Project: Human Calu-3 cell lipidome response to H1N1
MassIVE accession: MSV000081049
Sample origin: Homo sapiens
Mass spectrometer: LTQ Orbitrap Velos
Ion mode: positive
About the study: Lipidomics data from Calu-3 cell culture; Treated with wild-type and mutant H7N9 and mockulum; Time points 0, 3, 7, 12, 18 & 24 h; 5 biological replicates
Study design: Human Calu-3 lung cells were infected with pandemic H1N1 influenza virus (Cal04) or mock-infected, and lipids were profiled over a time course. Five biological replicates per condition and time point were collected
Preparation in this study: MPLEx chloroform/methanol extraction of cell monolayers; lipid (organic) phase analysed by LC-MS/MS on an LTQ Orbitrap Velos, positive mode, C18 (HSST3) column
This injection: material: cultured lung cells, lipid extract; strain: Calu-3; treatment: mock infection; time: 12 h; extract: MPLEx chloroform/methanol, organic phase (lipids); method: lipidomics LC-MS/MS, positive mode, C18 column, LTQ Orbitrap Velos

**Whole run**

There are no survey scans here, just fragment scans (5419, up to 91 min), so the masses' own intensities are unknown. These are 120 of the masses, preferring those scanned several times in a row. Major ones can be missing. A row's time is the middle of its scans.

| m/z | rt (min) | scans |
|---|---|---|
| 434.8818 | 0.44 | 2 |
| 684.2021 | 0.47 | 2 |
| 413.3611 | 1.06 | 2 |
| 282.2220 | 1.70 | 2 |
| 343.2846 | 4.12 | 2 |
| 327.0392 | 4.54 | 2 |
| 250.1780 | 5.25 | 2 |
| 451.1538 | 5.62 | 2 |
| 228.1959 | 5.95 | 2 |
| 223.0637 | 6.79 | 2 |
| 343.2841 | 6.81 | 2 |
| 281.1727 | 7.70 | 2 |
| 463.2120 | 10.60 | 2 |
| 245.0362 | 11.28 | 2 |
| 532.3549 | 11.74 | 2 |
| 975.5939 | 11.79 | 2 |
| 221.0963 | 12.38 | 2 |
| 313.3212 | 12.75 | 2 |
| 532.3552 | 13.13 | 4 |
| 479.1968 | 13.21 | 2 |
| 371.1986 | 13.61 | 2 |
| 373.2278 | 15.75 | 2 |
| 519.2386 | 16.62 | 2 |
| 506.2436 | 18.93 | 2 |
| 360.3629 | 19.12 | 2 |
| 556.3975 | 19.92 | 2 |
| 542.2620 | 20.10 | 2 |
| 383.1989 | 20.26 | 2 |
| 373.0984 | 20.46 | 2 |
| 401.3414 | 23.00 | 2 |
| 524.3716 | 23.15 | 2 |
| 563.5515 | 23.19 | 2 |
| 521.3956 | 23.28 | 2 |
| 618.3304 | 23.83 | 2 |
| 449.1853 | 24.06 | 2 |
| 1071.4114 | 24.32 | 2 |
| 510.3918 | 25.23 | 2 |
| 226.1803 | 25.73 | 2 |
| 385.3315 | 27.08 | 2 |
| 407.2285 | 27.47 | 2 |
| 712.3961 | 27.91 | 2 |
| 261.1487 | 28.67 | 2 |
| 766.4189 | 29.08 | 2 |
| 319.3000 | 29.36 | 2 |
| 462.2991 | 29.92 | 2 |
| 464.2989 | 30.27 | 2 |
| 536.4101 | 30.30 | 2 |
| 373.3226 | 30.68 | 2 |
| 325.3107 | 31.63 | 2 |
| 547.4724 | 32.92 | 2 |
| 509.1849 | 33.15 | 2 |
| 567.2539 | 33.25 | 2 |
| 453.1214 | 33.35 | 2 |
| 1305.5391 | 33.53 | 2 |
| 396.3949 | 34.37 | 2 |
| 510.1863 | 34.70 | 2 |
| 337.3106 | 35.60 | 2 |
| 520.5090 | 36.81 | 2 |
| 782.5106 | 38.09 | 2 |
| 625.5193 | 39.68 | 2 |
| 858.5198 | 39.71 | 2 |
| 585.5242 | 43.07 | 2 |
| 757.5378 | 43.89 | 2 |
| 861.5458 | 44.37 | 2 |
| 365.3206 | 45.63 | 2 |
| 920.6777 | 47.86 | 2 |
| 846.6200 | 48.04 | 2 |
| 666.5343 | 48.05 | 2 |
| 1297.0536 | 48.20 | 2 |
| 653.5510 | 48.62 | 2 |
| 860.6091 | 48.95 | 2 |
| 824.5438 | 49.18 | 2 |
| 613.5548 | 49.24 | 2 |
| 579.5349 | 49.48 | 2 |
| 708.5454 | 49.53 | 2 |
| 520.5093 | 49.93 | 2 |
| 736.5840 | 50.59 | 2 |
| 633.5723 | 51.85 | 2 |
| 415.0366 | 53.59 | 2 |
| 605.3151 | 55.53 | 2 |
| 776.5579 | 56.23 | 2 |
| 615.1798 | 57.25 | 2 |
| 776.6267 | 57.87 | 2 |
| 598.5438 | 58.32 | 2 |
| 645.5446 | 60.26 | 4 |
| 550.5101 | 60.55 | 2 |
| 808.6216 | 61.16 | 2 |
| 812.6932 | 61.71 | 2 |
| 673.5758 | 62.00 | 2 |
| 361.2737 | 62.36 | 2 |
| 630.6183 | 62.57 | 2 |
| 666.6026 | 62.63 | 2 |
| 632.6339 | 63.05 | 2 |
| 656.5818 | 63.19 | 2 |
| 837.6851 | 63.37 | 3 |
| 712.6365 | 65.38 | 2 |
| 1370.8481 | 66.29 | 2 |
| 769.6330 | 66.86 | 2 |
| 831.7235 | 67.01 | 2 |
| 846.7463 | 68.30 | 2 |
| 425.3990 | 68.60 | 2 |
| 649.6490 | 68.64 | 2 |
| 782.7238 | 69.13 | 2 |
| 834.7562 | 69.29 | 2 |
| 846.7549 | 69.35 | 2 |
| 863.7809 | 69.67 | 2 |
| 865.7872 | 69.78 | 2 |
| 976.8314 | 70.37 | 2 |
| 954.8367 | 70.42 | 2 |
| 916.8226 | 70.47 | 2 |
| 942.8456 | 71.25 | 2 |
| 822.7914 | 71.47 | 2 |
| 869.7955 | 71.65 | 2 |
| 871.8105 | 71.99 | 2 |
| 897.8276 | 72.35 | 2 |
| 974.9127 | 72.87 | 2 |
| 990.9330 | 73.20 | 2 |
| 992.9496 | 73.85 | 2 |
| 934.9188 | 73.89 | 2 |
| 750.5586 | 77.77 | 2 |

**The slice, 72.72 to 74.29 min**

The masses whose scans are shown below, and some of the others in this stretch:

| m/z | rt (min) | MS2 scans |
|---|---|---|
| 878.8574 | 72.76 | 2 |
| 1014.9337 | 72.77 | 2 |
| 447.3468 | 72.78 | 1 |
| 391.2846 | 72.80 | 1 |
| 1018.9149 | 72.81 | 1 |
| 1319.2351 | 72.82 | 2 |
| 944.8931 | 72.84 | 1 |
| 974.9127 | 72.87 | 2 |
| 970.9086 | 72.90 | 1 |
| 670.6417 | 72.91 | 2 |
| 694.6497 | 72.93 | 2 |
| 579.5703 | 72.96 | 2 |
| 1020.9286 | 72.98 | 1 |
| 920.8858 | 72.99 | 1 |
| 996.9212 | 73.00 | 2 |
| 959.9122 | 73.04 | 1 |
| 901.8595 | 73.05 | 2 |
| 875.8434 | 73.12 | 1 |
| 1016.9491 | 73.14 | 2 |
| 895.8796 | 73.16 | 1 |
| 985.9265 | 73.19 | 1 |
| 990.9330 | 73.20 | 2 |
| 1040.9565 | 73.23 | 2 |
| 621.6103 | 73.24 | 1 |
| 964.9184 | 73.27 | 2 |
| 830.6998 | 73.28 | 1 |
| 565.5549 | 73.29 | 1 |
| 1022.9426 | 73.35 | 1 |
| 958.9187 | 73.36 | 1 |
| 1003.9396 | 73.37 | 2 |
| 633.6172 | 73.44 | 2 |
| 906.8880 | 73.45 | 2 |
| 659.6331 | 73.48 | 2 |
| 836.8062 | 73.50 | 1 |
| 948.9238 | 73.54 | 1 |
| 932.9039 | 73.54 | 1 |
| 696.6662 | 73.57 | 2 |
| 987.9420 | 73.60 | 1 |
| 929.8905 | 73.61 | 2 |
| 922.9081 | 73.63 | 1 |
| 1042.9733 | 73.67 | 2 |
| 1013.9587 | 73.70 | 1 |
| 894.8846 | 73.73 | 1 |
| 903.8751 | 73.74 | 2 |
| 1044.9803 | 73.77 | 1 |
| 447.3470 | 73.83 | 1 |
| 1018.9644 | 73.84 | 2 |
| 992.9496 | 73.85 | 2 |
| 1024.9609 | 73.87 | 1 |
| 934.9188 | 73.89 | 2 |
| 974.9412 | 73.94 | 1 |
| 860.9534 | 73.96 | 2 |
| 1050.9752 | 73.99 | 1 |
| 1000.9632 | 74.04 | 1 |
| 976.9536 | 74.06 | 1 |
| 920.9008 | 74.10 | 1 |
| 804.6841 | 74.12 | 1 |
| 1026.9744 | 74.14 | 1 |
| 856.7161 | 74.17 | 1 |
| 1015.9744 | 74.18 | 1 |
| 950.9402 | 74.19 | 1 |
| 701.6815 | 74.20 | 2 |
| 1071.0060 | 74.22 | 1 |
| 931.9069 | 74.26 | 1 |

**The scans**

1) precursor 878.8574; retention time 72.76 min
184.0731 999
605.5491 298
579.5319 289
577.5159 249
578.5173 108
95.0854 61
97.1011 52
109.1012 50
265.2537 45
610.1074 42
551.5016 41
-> By mass alone: 97.1011 C7H13+, 95.0854 C7H11+. No confident formula. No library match.

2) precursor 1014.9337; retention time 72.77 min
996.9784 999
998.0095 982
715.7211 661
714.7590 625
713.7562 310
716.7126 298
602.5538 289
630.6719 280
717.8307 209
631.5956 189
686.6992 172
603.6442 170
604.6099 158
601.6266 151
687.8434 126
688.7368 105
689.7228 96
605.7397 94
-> Ion formula C65H122NO6+; adduct and structure open. The selected precursor is its M+2 isotope peak.

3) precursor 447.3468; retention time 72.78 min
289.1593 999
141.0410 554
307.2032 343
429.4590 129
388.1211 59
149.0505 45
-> Ion formula probably C28H47O4+. A better scan would help confirm this. Much of the strong signal is not assigned to this ion.

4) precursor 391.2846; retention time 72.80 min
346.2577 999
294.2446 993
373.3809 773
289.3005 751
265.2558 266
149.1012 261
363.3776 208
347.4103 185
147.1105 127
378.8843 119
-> Ion formula C24H39O4+; adduct and structure open. A better scan would help confirm this.

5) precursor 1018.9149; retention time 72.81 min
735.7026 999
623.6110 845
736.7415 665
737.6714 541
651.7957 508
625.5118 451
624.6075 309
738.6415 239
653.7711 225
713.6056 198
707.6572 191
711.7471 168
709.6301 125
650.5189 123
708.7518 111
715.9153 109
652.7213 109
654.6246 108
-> Ion formula probably C67H120NO5+. (p = 0.56).
Assigned peaks: m/z 623.6110 C44H79O+; m/z 624.6075 C43H78NO+; m/z 708.7518 C51H96+•; m/z 713.6056 C46H81O5+; m/z 735.7026 C51H91O2+; m/z 737.6714 C49H87NO3+•; m/z 738.6415 C48H84NO4+

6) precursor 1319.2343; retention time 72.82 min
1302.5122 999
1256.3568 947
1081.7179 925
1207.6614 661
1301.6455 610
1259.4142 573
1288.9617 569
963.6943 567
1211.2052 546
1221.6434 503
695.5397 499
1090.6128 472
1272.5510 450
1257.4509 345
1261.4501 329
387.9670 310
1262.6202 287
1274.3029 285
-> Ion formula C90H160NO4+; adduct and structure open. Another ion of the same compound would help confirm this. Much of the strong signal is not assigned to this ion.

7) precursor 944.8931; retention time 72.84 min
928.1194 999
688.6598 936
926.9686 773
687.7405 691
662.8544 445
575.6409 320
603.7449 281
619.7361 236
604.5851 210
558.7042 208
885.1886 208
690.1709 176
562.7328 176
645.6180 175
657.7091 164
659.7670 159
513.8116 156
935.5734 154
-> Ion formula probably C61H116NO5+. The selected precursor is its M+2 isotope peak.

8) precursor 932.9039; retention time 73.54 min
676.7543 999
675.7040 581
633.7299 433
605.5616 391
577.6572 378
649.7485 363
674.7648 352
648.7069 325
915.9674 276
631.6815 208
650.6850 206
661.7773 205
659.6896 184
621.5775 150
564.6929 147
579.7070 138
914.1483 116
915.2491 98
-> Ion formula probably C60H118NO5+. A better scan would help confirm this.

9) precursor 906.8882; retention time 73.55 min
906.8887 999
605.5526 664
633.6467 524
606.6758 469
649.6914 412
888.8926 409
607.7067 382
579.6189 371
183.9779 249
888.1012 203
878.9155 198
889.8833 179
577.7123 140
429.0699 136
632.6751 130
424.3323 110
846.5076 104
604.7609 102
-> Ion formula probably C58H116NO5+. A better scan would help confirm this.

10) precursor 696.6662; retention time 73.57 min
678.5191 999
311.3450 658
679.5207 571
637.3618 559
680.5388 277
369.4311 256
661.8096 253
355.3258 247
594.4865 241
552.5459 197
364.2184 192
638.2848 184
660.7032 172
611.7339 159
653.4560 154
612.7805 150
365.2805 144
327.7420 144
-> Ion formula probably C47H86NO2+. A better scan would help confirm this.

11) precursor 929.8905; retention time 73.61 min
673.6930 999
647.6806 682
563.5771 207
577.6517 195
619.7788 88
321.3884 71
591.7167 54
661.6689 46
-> Ion formula probably C61H117O5+. Much of the strong signal is not assigned to this ion.

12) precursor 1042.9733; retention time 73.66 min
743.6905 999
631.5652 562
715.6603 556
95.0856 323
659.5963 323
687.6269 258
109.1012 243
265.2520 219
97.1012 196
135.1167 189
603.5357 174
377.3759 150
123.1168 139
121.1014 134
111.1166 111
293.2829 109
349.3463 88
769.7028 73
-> Ion formula probably C67H128NO6+.
Assigned peaks: m/z 95.0856 C7H11+; m/z 97.1012 C7H13+; m/z 109.1012 C8H13+; m/z 111.1166 C8H15+; m/z 121.1014 C9H13+; m/z 123.1168 C9H15+; m/z 135.1167 C10H15+; m/z 265.2520 C18H33O+; m/z 293.2829 C20H37O+; m/z 349.3463 C24H45O+; m/z 377.3759 C26H49O+; m/z 603.5357 C39H71O4+; m/z 631.5652 C41H75O4+; m/z 659.5963 C43H79O4+; m/z 687.6269 C45H83O4+; m/z 715.6603 C47H87O4+; m/z 743.6905 C49H91O4+

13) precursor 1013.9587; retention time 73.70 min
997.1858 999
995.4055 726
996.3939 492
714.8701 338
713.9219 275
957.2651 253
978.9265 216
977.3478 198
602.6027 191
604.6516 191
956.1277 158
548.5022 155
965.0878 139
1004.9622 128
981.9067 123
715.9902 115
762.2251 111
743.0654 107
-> Ion formula probably C65H125N2O5+. Another ion of the same compound would help confirm this.

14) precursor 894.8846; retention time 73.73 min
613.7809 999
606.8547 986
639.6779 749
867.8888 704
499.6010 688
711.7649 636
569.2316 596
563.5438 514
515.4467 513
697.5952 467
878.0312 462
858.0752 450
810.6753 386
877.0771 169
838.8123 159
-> Ion formula probably C57H116NO5+. A better scan would help confirm this.

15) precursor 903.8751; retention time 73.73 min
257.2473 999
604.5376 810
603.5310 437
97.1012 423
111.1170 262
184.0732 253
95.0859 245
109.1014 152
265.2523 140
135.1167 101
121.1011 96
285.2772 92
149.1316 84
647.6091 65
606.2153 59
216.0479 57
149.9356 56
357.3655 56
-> Ion formula probably C59H115O5+.
Assigned peaks: m/z 95.0859 C7H11+; m/z 97.1012 C7H13+; m/z 109.1014 C8H13+; m/z 111.1170 C8H15+; m/z 121.1011 C9H13+; m/z 135.1167 C10H15+; m/z 149.1316 C11H17+; m/z 257.2473 C16H33O2+; m/z 265.2523 C18H33O+

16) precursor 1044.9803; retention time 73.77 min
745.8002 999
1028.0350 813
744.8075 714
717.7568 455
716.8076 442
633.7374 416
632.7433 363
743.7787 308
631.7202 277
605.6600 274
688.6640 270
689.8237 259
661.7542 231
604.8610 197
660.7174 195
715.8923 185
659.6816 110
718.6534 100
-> Ion formula probably C67H128NO6+. The selected precursor is its M+2 isotope peak.

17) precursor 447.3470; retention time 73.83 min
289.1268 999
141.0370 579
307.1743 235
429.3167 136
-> Ion formula probably C28H47O4+. A better scan would help confirm this. Much of the strong signal is not assigned to this ion.

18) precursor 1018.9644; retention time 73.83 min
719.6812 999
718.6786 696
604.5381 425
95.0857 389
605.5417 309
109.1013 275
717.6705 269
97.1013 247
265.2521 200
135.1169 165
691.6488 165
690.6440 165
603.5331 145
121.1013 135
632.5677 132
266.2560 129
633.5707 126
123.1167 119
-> Ion formula C65H126NO6+; adduct and structure open. The selected precursor is its M+2 isotope peak. (p = 0.93)

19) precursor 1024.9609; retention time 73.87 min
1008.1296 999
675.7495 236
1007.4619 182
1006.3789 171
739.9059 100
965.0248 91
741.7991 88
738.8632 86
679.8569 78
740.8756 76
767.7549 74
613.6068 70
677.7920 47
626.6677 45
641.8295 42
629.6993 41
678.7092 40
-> Ion formula probably C67H126NO5+. Another ion of the same compound would help confirm this.

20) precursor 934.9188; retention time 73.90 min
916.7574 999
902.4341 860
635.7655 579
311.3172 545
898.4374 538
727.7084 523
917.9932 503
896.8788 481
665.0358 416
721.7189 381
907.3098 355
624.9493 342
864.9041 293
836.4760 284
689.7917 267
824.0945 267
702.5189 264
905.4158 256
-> Ion formula probably C60H120NO5+. A better scan would help confirm this.

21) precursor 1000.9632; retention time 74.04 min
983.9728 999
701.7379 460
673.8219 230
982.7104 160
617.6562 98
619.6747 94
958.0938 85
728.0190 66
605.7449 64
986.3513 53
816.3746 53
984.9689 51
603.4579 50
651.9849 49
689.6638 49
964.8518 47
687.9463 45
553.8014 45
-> Likely formula C65H125NO5 ([M+H]+, ion C65H126NO5+).

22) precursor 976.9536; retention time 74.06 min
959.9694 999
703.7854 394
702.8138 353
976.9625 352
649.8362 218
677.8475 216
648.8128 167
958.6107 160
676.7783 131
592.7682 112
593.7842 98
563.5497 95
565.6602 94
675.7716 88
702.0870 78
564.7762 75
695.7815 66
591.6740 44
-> Ion formula probably C63H124NO5+. The selected precursor is its M+2 isotope peak.

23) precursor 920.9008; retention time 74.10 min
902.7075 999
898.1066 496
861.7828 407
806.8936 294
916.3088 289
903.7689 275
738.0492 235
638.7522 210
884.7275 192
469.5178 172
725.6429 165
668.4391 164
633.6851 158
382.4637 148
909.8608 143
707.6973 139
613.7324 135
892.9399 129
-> Ion formula probably C59H118NO5+. A better scan would help confirm this.

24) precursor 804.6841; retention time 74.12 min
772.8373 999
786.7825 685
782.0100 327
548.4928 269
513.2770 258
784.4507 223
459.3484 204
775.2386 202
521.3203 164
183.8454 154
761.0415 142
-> Ion formula probably C46H95NO7P+. A better scan would help confirm this.

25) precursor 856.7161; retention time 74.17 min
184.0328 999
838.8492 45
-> Ion formula probably C50H99NO7P+. A better scan would help confirm this.

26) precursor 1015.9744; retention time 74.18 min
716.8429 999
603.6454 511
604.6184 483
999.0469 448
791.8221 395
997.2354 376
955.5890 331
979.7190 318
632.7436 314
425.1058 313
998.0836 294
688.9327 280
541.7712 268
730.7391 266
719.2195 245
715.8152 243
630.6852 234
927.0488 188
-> Ion formula probably C65H127N2O5+. Another ion of the same compound would help confirm this.

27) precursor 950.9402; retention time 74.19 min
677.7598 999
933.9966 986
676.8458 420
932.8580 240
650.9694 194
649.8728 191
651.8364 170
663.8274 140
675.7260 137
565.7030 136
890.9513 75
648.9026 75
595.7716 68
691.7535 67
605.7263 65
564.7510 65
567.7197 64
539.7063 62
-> Ion formula probably C61H122NO5+. The selected precursor is its M+2 isotope peak.

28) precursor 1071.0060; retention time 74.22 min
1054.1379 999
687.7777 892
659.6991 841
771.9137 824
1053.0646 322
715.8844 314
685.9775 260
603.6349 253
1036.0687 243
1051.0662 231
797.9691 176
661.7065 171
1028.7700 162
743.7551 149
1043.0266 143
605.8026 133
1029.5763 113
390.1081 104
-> Ion formula probably C69H132NO6+.

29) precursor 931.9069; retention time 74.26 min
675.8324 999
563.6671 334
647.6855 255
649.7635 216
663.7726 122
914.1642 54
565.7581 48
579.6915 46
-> Ion formula probably C61H119O5+. Another ion of the same compound would help confirm this.

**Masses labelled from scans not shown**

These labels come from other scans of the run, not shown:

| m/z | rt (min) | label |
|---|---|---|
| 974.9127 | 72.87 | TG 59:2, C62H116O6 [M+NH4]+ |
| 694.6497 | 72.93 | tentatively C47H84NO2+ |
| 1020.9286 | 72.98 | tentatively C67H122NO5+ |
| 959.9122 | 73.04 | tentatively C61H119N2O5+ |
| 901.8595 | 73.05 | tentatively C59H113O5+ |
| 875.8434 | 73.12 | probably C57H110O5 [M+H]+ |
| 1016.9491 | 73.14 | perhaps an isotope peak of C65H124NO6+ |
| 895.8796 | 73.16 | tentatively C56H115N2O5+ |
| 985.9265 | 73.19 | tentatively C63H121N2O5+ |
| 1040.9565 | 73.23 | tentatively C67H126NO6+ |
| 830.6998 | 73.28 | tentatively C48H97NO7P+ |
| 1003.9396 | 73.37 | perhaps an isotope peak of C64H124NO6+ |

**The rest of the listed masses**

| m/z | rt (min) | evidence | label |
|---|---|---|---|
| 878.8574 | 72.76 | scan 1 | not assigned |
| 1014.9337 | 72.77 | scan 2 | perhaps an isotope peak of C65H122NO6+ |
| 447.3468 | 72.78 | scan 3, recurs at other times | tentatively C28H47O4+ (the spectrum may be mixed) (perhaps background, or a peak's tail) |
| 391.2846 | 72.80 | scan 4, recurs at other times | probably C24H39O4+ (perhaps background, or a peak's tail) |
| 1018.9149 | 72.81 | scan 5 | tentatively C67H120NO5+ |
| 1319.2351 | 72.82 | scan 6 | probably C90H160NO4+ (the spectrum may be mixed) |
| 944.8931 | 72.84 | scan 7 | perhaps an isotope peak of C61H116NO5+ |
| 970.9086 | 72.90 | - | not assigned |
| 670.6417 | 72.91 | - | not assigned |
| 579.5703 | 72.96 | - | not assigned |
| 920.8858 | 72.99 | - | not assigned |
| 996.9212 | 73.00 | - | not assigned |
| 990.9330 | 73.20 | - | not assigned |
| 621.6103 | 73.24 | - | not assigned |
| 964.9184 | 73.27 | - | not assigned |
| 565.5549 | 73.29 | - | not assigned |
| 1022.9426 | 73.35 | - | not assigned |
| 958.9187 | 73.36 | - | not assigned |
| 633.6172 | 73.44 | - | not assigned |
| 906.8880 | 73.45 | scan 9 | tentatively C58H116NO5+ |
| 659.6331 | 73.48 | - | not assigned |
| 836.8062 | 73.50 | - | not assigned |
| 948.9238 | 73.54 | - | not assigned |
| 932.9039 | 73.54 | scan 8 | tentatively C60H118NO5+ |
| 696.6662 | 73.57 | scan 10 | tentatively C47H86NO2+ |
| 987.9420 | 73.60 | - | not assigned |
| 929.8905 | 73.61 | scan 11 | tentatively C61H117O5+ (the spectrum may be mixed) |
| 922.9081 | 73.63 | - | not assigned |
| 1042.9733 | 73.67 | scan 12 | tentatively C67H128NO6+ |
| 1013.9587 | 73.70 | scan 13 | tentatively C65H125N2O5+ |
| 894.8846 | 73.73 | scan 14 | tentatively C57H116NO5+ |
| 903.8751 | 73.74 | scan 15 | tentatively C59H115O5+ |
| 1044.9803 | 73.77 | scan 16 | perhaps an isotope peak of C67H128NO6+ |
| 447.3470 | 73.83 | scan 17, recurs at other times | tentatively C28H47O4+ (the spectrum may be mixed) (perhaps background, or a peak's tail) |
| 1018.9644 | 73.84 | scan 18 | perhaps an isotope peak of C65H126NO6+ |
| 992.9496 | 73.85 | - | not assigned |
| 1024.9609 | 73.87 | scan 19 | tentatively C67H126NO5+ |
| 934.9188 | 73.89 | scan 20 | tentatively C60H120NO5+ |
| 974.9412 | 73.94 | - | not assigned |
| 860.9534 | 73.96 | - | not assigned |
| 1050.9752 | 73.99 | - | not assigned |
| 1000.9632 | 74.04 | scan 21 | probably C65H125NO5 [M+H]+ |
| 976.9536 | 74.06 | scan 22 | perhaps an isotope peak of C63H124NO5+ |
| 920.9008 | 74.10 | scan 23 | tentatively C59H118NO5+ |
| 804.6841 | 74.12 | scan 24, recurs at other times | tentatively C46H95NO7P+ (perhaps background, or a peak's tail) |
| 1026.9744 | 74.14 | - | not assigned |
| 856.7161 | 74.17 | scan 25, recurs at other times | tentatively C50H99NO7P+ (perhaps background, or a peak's tail) |
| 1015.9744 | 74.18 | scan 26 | tentatively C65H127N2O5+ |
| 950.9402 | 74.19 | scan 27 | perhaps an isotope peak of C61H122NO5+ |
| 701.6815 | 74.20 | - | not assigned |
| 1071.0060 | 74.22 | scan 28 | tentatively C69H132NO6+ |
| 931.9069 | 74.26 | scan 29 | tentatively C61H119O5+ |